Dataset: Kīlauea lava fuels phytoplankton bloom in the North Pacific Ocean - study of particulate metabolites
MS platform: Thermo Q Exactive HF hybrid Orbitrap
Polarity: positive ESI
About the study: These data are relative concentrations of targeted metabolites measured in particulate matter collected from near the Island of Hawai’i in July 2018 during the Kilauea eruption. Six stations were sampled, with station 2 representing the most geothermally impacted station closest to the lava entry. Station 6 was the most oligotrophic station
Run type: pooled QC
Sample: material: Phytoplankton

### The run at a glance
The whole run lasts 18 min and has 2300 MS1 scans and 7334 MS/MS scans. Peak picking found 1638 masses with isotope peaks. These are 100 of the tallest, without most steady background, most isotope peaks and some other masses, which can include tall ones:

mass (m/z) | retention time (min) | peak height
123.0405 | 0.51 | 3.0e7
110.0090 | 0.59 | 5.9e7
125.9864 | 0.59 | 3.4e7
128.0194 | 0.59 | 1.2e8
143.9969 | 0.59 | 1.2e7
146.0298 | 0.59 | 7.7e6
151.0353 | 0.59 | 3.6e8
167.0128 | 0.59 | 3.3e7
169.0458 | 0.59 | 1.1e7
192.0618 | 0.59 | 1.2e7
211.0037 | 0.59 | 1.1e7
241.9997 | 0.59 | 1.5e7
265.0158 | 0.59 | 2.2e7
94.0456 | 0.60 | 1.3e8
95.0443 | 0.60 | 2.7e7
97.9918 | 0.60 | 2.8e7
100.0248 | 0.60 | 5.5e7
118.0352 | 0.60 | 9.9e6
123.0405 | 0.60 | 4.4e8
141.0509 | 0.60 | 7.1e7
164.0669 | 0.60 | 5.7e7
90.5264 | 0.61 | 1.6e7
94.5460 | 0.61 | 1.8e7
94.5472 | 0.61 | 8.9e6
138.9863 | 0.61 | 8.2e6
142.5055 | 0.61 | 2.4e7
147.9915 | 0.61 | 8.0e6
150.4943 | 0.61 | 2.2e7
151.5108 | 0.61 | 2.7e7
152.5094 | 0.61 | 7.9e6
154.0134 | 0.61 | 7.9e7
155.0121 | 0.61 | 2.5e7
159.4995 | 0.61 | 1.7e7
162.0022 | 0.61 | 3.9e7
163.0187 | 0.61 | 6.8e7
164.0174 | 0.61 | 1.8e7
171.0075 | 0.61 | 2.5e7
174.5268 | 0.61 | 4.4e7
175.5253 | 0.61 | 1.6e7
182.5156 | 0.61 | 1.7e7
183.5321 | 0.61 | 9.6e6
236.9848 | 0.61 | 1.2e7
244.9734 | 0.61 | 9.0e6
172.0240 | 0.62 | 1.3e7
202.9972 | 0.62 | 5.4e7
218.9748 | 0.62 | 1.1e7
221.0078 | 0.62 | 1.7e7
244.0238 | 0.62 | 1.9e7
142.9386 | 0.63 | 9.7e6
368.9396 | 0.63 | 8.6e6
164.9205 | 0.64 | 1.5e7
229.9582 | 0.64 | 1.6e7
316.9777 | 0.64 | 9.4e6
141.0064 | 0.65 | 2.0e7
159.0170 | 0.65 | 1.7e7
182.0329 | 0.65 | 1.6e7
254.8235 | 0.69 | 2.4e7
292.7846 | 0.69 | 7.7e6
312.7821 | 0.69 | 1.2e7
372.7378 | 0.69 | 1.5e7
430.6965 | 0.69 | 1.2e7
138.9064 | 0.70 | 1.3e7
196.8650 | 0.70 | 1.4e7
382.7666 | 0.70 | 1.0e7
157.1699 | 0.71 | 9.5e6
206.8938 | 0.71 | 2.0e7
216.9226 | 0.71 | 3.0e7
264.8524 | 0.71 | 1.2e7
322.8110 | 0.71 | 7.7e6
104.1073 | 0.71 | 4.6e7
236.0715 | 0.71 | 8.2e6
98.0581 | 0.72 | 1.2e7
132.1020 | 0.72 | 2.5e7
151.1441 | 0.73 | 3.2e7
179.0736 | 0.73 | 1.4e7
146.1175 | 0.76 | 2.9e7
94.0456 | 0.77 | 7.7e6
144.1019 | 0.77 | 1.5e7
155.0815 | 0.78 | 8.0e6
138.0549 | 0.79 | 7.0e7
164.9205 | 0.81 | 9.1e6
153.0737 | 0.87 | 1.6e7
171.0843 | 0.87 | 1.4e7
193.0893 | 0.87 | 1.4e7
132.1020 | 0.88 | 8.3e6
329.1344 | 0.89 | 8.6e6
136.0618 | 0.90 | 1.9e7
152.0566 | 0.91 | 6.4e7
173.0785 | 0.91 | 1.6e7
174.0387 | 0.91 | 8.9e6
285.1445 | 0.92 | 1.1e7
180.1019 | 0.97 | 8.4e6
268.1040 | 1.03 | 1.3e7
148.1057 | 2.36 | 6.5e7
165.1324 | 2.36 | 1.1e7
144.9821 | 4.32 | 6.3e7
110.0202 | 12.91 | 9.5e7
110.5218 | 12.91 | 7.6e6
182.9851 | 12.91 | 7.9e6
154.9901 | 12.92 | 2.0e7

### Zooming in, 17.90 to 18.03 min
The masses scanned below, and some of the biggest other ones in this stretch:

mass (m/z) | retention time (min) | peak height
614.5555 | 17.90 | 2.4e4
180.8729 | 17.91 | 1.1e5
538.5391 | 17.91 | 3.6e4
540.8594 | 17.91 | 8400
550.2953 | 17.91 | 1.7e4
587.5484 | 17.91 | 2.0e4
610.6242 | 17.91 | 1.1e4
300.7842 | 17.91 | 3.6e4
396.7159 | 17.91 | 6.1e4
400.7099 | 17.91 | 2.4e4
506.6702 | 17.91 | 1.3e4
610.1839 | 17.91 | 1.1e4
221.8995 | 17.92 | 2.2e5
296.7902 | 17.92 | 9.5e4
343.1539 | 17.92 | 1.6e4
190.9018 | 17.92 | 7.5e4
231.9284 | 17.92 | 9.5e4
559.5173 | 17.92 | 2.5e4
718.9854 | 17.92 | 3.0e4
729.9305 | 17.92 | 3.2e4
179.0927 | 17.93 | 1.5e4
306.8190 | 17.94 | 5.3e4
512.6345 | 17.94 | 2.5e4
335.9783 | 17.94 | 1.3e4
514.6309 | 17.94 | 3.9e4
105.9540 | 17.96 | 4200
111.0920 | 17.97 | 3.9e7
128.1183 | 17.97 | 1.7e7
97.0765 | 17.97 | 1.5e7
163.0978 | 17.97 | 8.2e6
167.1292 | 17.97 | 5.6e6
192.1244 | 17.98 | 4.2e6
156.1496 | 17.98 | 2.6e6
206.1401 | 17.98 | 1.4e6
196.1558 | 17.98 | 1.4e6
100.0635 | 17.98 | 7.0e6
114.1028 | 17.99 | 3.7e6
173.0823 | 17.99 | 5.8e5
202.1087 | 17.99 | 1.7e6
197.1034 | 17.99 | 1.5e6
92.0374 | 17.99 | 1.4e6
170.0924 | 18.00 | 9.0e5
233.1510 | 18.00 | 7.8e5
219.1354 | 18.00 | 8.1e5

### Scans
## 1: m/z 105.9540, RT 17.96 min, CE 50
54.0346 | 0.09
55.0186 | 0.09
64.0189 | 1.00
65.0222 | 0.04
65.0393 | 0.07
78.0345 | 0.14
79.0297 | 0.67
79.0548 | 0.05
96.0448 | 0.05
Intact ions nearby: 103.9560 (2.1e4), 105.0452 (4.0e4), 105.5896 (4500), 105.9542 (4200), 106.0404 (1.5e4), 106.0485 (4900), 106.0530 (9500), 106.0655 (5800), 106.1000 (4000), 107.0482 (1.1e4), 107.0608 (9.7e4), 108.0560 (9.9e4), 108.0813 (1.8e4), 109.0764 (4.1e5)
Not annotated. The spectrum may be mixed.

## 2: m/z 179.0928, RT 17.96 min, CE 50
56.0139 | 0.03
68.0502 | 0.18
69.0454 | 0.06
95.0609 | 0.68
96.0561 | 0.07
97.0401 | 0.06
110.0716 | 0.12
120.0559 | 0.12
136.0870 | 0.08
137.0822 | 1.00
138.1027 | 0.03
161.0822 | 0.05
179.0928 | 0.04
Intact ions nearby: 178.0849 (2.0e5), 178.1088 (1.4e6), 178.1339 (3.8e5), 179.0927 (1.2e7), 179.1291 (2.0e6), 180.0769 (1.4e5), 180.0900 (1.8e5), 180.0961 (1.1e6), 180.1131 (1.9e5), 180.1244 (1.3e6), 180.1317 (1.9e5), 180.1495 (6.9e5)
Ion formula C8H11N4O+; adduct and structure open.
Fragment ions:
  179.0928 C8H11N4O+ precursor
  161.0822 C8H9N4+
  137.0822 C6H9N4+
  136.0870 C7H10N3+
  120.0559 C6H6N3+
  110.0716 C5H8N3+
  97.0401 C4H5N2O+
  96.0561 C4H6N3+
  95.0609 C5H7N2+
  69.0454 C3H5N2+
  68.0502 C4H6N+

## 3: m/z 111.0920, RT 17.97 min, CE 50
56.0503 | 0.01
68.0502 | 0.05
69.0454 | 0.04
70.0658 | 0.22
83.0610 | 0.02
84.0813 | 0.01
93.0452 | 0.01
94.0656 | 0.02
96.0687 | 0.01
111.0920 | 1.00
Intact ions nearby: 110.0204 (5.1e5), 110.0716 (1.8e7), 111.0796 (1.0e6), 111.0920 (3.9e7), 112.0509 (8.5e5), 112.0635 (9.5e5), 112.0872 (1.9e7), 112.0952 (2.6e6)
Ion formula C6H11N2+; adduct and structure open.
Fragment ions:
  111.0920 C6H11N2+ precursor
  94.0656 C6H8N+
  84.0813 C5H10N+
  83.0610 C4H7N2+
  70.0658 C4H8N+
  69.0454 C3H5N2+
  68.0502 C4H6N+
  56.0503 C3H6N+

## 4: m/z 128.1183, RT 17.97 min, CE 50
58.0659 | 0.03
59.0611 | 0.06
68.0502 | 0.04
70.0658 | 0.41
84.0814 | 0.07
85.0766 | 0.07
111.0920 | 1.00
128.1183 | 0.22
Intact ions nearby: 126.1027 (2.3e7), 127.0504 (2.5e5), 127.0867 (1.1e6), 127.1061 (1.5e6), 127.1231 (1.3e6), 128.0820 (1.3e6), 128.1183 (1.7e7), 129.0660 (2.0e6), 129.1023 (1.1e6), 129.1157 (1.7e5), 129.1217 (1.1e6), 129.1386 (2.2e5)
Ion formula C6H14N3+; adduct and structure open.
Fragment ions:
  128.1183 C6H14N3+ precursor
  111.0920 C6H11N2+
  85.0766 C4H9N2+
  84.0814 C5H10N+
  70.0658 C4H8N+
  59.0611 C2H7N2+

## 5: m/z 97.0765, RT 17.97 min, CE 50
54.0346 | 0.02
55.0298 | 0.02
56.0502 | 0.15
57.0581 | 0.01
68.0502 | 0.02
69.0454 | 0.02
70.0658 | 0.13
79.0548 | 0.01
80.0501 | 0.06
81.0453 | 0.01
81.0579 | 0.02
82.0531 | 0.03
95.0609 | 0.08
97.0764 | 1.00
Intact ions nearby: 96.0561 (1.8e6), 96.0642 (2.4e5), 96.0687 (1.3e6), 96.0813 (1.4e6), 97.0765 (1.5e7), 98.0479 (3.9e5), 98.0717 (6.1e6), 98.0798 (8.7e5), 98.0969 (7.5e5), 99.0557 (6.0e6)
Ion formula C5H9N2+; adduct and structure open.
Fragment ions:
  97.0764 C5H9N2+ precursor
  81.0453 C4H5N2+
  80.0501 C5H6N+
  70.0658 C4H8N+
  69.0454 C3H5N2+
  68.0502 C4H6N+
  56.0502 C3H6N+
  55.0298 C2H3N2+
  54.0346 C3H4N+

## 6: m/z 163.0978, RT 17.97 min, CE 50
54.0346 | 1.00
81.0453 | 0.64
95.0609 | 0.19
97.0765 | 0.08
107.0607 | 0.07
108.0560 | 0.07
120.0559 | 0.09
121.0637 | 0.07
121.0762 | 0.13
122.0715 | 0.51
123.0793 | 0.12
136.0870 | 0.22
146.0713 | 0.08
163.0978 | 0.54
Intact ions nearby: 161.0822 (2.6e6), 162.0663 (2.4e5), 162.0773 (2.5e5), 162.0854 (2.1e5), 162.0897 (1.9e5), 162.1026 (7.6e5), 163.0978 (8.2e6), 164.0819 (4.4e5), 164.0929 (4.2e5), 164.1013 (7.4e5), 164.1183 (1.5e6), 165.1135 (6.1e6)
Ion formula C8H11N4+; adduct and structure open.
Fragment ions:
  163.0978 C8H11N4+ precursor
  146.0713 C8H8N3+
  136.0870 C7H10N3+
  123.0793 C6H9N3+•
  122.0715 C6H8N3+
  121.0762 C7H9N2+
  120.0559 C6H6N3+
  108.0560 C5H6N3+
  107.0607 C6H7N2+
  97.0765 C5H9N2+
  95.0609 C5H7N2+
  81.0453 C4H5N2+
  54.0346 C3H4N+

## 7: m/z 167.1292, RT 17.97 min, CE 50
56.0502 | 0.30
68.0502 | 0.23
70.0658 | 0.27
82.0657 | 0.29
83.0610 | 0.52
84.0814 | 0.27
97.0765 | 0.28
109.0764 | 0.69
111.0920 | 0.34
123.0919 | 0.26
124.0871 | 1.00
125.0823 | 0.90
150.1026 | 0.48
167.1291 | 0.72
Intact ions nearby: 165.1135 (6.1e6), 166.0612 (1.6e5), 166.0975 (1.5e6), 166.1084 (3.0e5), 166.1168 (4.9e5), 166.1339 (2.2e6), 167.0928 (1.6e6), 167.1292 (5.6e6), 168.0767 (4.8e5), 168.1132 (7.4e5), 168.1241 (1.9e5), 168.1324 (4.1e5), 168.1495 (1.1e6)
Ion formula C8H15N4+; adduct and structure open.
Fragment ions:
  167.1291 C8H15N4+ precursor
  150.1026 C8H12N3+
  125.0823 C5H9N4+
  124.0871 C6H10N3+
  123.0919 C7H11N2+
  111.0920 C6H11N2+
  109.0764 C6H9N2+
  97.0765 C5H9N2+
  84.0814 C5H10N+
  83.0610 C4H7N2+
  82.0657 C5H8N+
  70.0658 C4H8N+
  68.0502 C4H6N+
  56.0502 C3H6N+

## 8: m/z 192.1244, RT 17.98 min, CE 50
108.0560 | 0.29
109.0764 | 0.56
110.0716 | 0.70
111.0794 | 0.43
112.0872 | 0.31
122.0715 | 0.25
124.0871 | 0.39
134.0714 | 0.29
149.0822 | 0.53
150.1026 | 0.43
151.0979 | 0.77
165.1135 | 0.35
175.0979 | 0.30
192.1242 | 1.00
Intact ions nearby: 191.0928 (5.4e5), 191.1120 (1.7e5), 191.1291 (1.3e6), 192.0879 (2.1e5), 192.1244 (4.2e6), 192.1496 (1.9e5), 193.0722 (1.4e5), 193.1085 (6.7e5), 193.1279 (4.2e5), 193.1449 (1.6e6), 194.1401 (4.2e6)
Ion formula C9H14N5+; adduct and structure open.
Fragment ions:
  192.1242 C9H14N5+ precursor
  175.0979 C9H11N4+
  165.1135 C8H13N4+
  151.0979 C7H11N4+
  150.1026 C8H12N3+
  149.0822 C7H9N4+
  134.0714 C7H8N3+
  124.0871 C6H10N3+
  122.0715 C6H8N3+
  112.0872 C5H10N3+
  110.0716 C5H8N3+
  109.0764 C6H9N2+
  108.0560 C5H6N3+

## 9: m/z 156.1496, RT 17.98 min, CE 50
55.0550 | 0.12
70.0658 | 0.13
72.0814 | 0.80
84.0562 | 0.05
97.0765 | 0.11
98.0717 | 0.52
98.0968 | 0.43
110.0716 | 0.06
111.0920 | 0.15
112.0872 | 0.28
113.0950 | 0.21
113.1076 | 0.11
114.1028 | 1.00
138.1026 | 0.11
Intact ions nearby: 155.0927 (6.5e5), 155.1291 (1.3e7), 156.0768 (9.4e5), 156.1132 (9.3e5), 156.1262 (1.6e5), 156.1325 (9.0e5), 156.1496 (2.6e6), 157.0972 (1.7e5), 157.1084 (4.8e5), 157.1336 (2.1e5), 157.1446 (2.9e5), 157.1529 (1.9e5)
Likely formula C8H17N3 ([M+H]+, ion C8H18N3+). The spectrum may be mixed.
Fragment ions:
  114.1028 C5H12N3+
  113.1076 C6H13N2+
  112.0872 C5H10N3+
  111.0920 C6H11N2+
  98.0968 C6H12N+
  98.0717 C4H8N3+
  97.0765 C5H9N2+
  84.0562 C3H6N3+
  72.0814 C4H10N+
  70.0658 C4H8N+
  55.0550 C4H7+

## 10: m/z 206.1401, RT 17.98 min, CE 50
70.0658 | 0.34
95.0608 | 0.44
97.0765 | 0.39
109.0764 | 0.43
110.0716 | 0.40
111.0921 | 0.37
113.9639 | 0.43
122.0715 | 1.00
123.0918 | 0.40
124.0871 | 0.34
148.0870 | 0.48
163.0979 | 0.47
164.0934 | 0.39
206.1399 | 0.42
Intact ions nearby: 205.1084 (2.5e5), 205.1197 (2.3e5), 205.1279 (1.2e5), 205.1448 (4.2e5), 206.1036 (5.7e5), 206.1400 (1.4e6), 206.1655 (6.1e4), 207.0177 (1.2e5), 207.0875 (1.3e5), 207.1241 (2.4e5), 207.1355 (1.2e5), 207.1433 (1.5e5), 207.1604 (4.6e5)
Tentative composition C10H16N5+. A better scan would help confirm this.
Fragment ions:
  206.1399 C10H16N5+ precursor
  164.0934 C7H10N5+
  163.0979 C8H11N4+
  148.0870 C8H10N3+
  124.0871 C6H10N3+
  123.0918 C7H11N2+
  122.0715 C6H8N3+
  111.0921 C6H11N2+
  110.0716 C5H8N3+
  109.0764 C6H9N2+
  97.0765 C5H9N2+
  95.0608 C5H7N2+
  70.0658 C4H8N+

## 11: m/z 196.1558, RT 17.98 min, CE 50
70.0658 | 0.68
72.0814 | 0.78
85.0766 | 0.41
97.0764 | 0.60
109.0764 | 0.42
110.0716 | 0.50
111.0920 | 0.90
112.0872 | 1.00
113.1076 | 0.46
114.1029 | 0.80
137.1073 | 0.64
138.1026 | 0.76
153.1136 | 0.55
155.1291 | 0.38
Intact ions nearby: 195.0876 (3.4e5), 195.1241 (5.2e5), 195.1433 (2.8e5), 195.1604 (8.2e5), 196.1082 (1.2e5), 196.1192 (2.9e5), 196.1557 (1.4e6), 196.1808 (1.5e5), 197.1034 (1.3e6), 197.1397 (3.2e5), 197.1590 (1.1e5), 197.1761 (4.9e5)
Ion formula C9H18N5+; adduct and structure open.
Fragment ions:
  155.1291 C7H15N4+
  153.1136 C7H13N4+
  138.1026 C7H12N3+
  137.1073 C8H13N2+
  114.1029 C5H12N3+
  113.1076 C6H13N2+
  112.0872 C5H10N3+
  111.0920 C6H11N2+
  110.0716 C5H8N3+
  109.0764 C6H9N2+
  97.0764 C5H9N2+
  85.0766 C4H9N2+
  72.0814 C4H10N+
  70.0658 C4H8N+

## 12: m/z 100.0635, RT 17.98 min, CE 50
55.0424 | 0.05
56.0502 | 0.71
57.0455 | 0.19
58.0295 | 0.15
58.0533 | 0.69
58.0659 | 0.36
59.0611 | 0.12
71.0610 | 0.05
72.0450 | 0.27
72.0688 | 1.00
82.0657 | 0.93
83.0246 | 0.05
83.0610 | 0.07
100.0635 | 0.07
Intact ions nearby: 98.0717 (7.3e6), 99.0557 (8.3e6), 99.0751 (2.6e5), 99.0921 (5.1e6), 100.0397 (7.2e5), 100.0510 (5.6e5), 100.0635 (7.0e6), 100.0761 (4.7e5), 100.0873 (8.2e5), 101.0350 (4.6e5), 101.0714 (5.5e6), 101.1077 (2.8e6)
Precursor loses CO to 72.0688, C2H2O to 58.0533.

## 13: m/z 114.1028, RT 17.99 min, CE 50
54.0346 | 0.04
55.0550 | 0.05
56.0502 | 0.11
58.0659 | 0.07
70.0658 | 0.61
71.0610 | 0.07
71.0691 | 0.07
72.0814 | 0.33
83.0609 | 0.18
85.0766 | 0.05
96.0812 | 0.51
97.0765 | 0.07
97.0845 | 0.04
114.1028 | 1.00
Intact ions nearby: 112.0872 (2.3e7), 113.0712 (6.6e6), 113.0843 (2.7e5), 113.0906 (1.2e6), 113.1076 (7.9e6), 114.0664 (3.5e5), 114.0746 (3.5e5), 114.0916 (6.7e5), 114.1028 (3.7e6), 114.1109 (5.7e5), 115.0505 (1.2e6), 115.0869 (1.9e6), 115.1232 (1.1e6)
Ion formula C5H12N3+; adduct and structure open.
Fragment ions:
  114.1028 C5H12N3+ precursor
  97.0765 C5H9N2+
  85.0766 C4H9N2+
  83.0609 C4H7N2+
  72.0814 C4H10N+
  71.0610 C3H7N2+
  70.0658 C4H8N+
  58.0659 C3H8N+
  56.0502 C3H6N+
  55.0550 C4H7+
  54.0346 C3H4N+

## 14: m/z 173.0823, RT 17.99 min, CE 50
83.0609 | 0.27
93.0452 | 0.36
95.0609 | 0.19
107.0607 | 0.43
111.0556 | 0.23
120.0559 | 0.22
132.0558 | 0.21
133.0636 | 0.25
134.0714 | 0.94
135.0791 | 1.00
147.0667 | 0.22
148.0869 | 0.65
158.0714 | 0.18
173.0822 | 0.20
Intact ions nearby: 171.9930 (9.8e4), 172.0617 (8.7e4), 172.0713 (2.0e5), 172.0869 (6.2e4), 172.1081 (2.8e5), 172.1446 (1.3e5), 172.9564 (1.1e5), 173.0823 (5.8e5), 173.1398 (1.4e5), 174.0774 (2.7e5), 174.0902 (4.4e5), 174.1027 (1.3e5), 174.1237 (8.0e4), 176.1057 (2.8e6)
Tentative composition C9H9N4+. This spectrum alone may not be enough to confirm it.
Fragment ions:
  173.0822 C9H9N4+ precursor
  147.0667 C7H7N4+
  134.0714 C7H8N3+
  133.0636 C7H7N3+•
  132.0558 C7H6N3+
  120.0559 C6H6N3+
  107.0607 C6H7N2+
  95.0609 C5H7N2+
  93.0452 C5H5N2+

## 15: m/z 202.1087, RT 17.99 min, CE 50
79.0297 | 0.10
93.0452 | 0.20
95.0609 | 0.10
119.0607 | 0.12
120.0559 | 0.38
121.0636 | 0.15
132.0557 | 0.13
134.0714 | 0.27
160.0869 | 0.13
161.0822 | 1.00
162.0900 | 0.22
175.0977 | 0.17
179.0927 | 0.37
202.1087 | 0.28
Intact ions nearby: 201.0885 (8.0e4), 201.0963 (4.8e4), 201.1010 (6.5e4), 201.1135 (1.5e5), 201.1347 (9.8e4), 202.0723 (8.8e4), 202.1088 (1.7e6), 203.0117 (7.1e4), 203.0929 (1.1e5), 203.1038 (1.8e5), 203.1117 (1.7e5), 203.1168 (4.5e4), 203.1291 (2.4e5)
Ion formula C10H12N5+; adduct and structure open.
Fragment ions:
  202.1087 C10H12N5+ precursor
  175.0977 C9H11N4+
  162.0900 C8H10N4+•
  161.0822 C8H9N4+
  160.0869 C9H10N3+
  134.0714 C7H8N3+
  132.0557 C7H6N3+
  121.0636 C6H7N3+•
  120.0559 C6H6N3+
  119.0607 C7H7N2+
  95.0609 C5H7N2+
  93.0452 C5H5N2+
  79.0297 C4H3N2+

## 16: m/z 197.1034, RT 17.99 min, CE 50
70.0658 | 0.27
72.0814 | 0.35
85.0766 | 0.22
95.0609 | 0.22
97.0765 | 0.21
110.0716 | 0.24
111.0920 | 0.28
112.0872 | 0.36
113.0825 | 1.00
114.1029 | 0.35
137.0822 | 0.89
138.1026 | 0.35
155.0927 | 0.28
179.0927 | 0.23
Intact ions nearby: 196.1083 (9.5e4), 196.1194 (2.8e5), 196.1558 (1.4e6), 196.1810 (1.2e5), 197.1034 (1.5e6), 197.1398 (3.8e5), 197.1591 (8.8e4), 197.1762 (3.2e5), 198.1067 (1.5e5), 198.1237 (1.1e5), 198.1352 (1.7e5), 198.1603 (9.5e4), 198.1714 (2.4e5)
Tentative composition C8H13N4O2+.
Fragment ions:
  179.0927 C8H11N4O+
  155.0927 C6H11N4O+
  138.1026 C7H12N3+
  137.0822 C6H9N4+
  114.1029 C5H12N3+
  113.0825 C4H9N4+
  112.0872 C5H10N3+
  111.0920 C6H11N2+
  110.0716 C5H8N3+
  97.0765 C5H9N2+
  95.0609 C5H7N2+
  85.0766 C4H9N2+
  72.0814 C4H10N+
  70.0658 C4H8N+

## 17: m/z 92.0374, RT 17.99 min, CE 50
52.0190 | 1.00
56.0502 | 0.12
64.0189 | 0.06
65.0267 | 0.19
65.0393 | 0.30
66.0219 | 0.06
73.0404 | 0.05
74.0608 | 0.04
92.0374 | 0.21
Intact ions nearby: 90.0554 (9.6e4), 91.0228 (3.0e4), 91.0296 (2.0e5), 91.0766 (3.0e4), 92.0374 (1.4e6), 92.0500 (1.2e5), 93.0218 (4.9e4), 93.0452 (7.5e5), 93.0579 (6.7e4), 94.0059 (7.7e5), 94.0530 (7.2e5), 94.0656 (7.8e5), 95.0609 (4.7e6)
Precursor loses HCN to 65.0267.

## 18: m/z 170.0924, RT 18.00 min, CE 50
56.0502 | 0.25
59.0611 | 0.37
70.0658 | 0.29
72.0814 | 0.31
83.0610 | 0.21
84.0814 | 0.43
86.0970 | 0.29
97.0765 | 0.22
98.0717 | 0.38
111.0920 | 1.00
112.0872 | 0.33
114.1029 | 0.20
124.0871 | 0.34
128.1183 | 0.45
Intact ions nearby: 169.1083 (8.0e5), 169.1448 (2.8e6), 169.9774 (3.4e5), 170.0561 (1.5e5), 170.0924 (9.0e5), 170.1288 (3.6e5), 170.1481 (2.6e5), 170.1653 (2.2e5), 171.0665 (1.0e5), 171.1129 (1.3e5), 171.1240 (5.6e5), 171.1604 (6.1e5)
Likely formula C7H11N3O2 ([M+H]+, ion C7H12N3O2+). The spectrum may be mixed.
Structure candidates, most likely first:
  1-Methyl-L-histidine, Cn1cnc(CC(N)C(=O)O)c1 as [M+H]+ (6%)
  3-methylhistidine, C[n+]1c[nH]cc1CC(N)C(=O)O as [M+H]+ (6%)
  2-(1H-imidazol-5-ylmethylamino)propanoic acid, CC(NCc1cnc[nH]1)C(=O)O as [M+H]+ (4%)
  other (84%)
Fragment ions:
  124.0871 C6H10N3+
  114.1029 C5H12N3+
  112.0872 C5H10N3+
  111.0920 C6H11N2+
  98.0717 C4H8N3+
  97.0765 C5H9N2+
  86.0970 C5H12N+
  84.0814 C5H10N+
  83.0610 C4H7N2+
  72.0814 C4H10N+
  70.0658 C4H8N+
  59.0611 C2H7N2+
  56.0502 C3H6N+

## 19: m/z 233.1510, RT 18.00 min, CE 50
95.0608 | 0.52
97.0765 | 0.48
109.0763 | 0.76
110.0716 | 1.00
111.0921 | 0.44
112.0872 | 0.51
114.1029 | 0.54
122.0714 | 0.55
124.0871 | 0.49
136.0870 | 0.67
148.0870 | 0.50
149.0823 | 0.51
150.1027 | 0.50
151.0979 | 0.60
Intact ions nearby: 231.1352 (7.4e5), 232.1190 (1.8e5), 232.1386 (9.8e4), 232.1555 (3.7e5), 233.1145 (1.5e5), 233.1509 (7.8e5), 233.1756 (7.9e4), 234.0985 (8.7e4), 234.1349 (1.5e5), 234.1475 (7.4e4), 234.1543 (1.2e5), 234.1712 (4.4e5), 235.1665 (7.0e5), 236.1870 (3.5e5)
Ion formula C11H17N6+; adduct and structure open. Another ion of the same compound would help confirm this.
Fragment ions:
  151.0979 C7H11N4+
  150.1027 C8H12N3+
  149.0823 C7H9N4+
  148.0870 C8H10N3+
  136.0870 C7H10N3+
  124.0871 C6H10N3+
  122.0714 C6H8N3+
  114.1029 C5H12N3+
  112.0872 C5H10N3+
  111.0921 C6H11N2+
  110.0716 C5H8N3+
  109.0763 C6H9N2+
  97.0765 C5H9N2+
  95.0608 C5H7N2+

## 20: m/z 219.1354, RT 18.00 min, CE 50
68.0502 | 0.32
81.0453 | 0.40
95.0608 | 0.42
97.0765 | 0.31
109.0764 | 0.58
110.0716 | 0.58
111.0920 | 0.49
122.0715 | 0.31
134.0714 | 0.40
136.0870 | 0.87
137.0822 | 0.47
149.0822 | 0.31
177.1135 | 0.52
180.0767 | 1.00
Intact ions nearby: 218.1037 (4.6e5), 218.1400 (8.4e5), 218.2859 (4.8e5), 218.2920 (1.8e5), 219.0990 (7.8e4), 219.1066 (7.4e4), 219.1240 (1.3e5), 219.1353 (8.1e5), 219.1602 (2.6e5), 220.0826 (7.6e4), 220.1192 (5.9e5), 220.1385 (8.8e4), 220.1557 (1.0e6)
Tentative composition C10H15N6+.
Fragment ions:
  149.0822 C7H9N4+
  137.0822 C6H9N4+
  136.0870 C7H10N3+
  134.0714 C7H8N3+
  122.0715 C6H8N3+
  111.0920 C6H11N2+
  110.0716 C5H8N3+
  109.0764 C6H9N2+
  97.0765 C5H9N2+
  95.0608 C5H7N2+
  81.0453 C4H5N2+
  68.0502 C4H6N+

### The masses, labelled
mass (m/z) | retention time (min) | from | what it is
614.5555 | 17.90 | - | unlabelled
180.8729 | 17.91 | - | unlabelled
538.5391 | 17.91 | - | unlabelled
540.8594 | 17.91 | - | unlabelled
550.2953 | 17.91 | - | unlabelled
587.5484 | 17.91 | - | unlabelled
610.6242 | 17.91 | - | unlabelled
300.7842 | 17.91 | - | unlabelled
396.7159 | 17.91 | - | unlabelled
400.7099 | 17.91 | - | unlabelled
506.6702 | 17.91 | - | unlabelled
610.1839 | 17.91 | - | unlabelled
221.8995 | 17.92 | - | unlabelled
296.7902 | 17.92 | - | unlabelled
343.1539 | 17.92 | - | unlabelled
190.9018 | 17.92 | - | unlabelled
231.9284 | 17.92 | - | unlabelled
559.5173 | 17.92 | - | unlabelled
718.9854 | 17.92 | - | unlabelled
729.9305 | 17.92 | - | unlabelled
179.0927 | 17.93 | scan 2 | C8H11N4O+
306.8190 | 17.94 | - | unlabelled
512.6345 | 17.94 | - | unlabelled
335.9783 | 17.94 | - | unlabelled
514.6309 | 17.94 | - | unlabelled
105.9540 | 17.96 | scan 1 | unlabelled
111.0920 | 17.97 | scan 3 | C6H11N2+
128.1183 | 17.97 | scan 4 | C6H14N3+
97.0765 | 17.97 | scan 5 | C5H9N2+
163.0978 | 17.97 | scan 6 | C8H11N4+
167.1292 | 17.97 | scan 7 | C8H15N4+
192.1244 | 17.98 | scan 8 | C9H14N5+
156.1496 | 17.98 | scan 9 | probably C8H17N3 [M+H]+ (the spectrum may be mixed)
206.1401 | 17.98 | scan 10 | tentatively C10H16N5+
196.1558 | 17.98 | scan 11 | C9H18N5+
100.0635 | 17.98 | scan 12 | unlabelled
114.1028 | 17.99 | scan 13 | C5H12N3+
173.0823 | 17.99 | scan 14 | tentatively C9H9N4+
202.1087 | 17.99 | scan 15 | C10H12N5+
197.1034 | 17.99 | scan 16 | tentatively C8H13N4O2+
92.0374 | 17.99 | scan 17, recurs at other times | unlabelled (perhaps background, or a peak's tail)
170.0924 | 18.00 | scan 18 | probably C7H11N3O2 [M+H]+ (the spectrum may be mixed)
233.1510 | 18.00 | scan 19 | probably C11H17N6+
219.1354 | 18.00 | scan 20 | tentatively C10H15N6+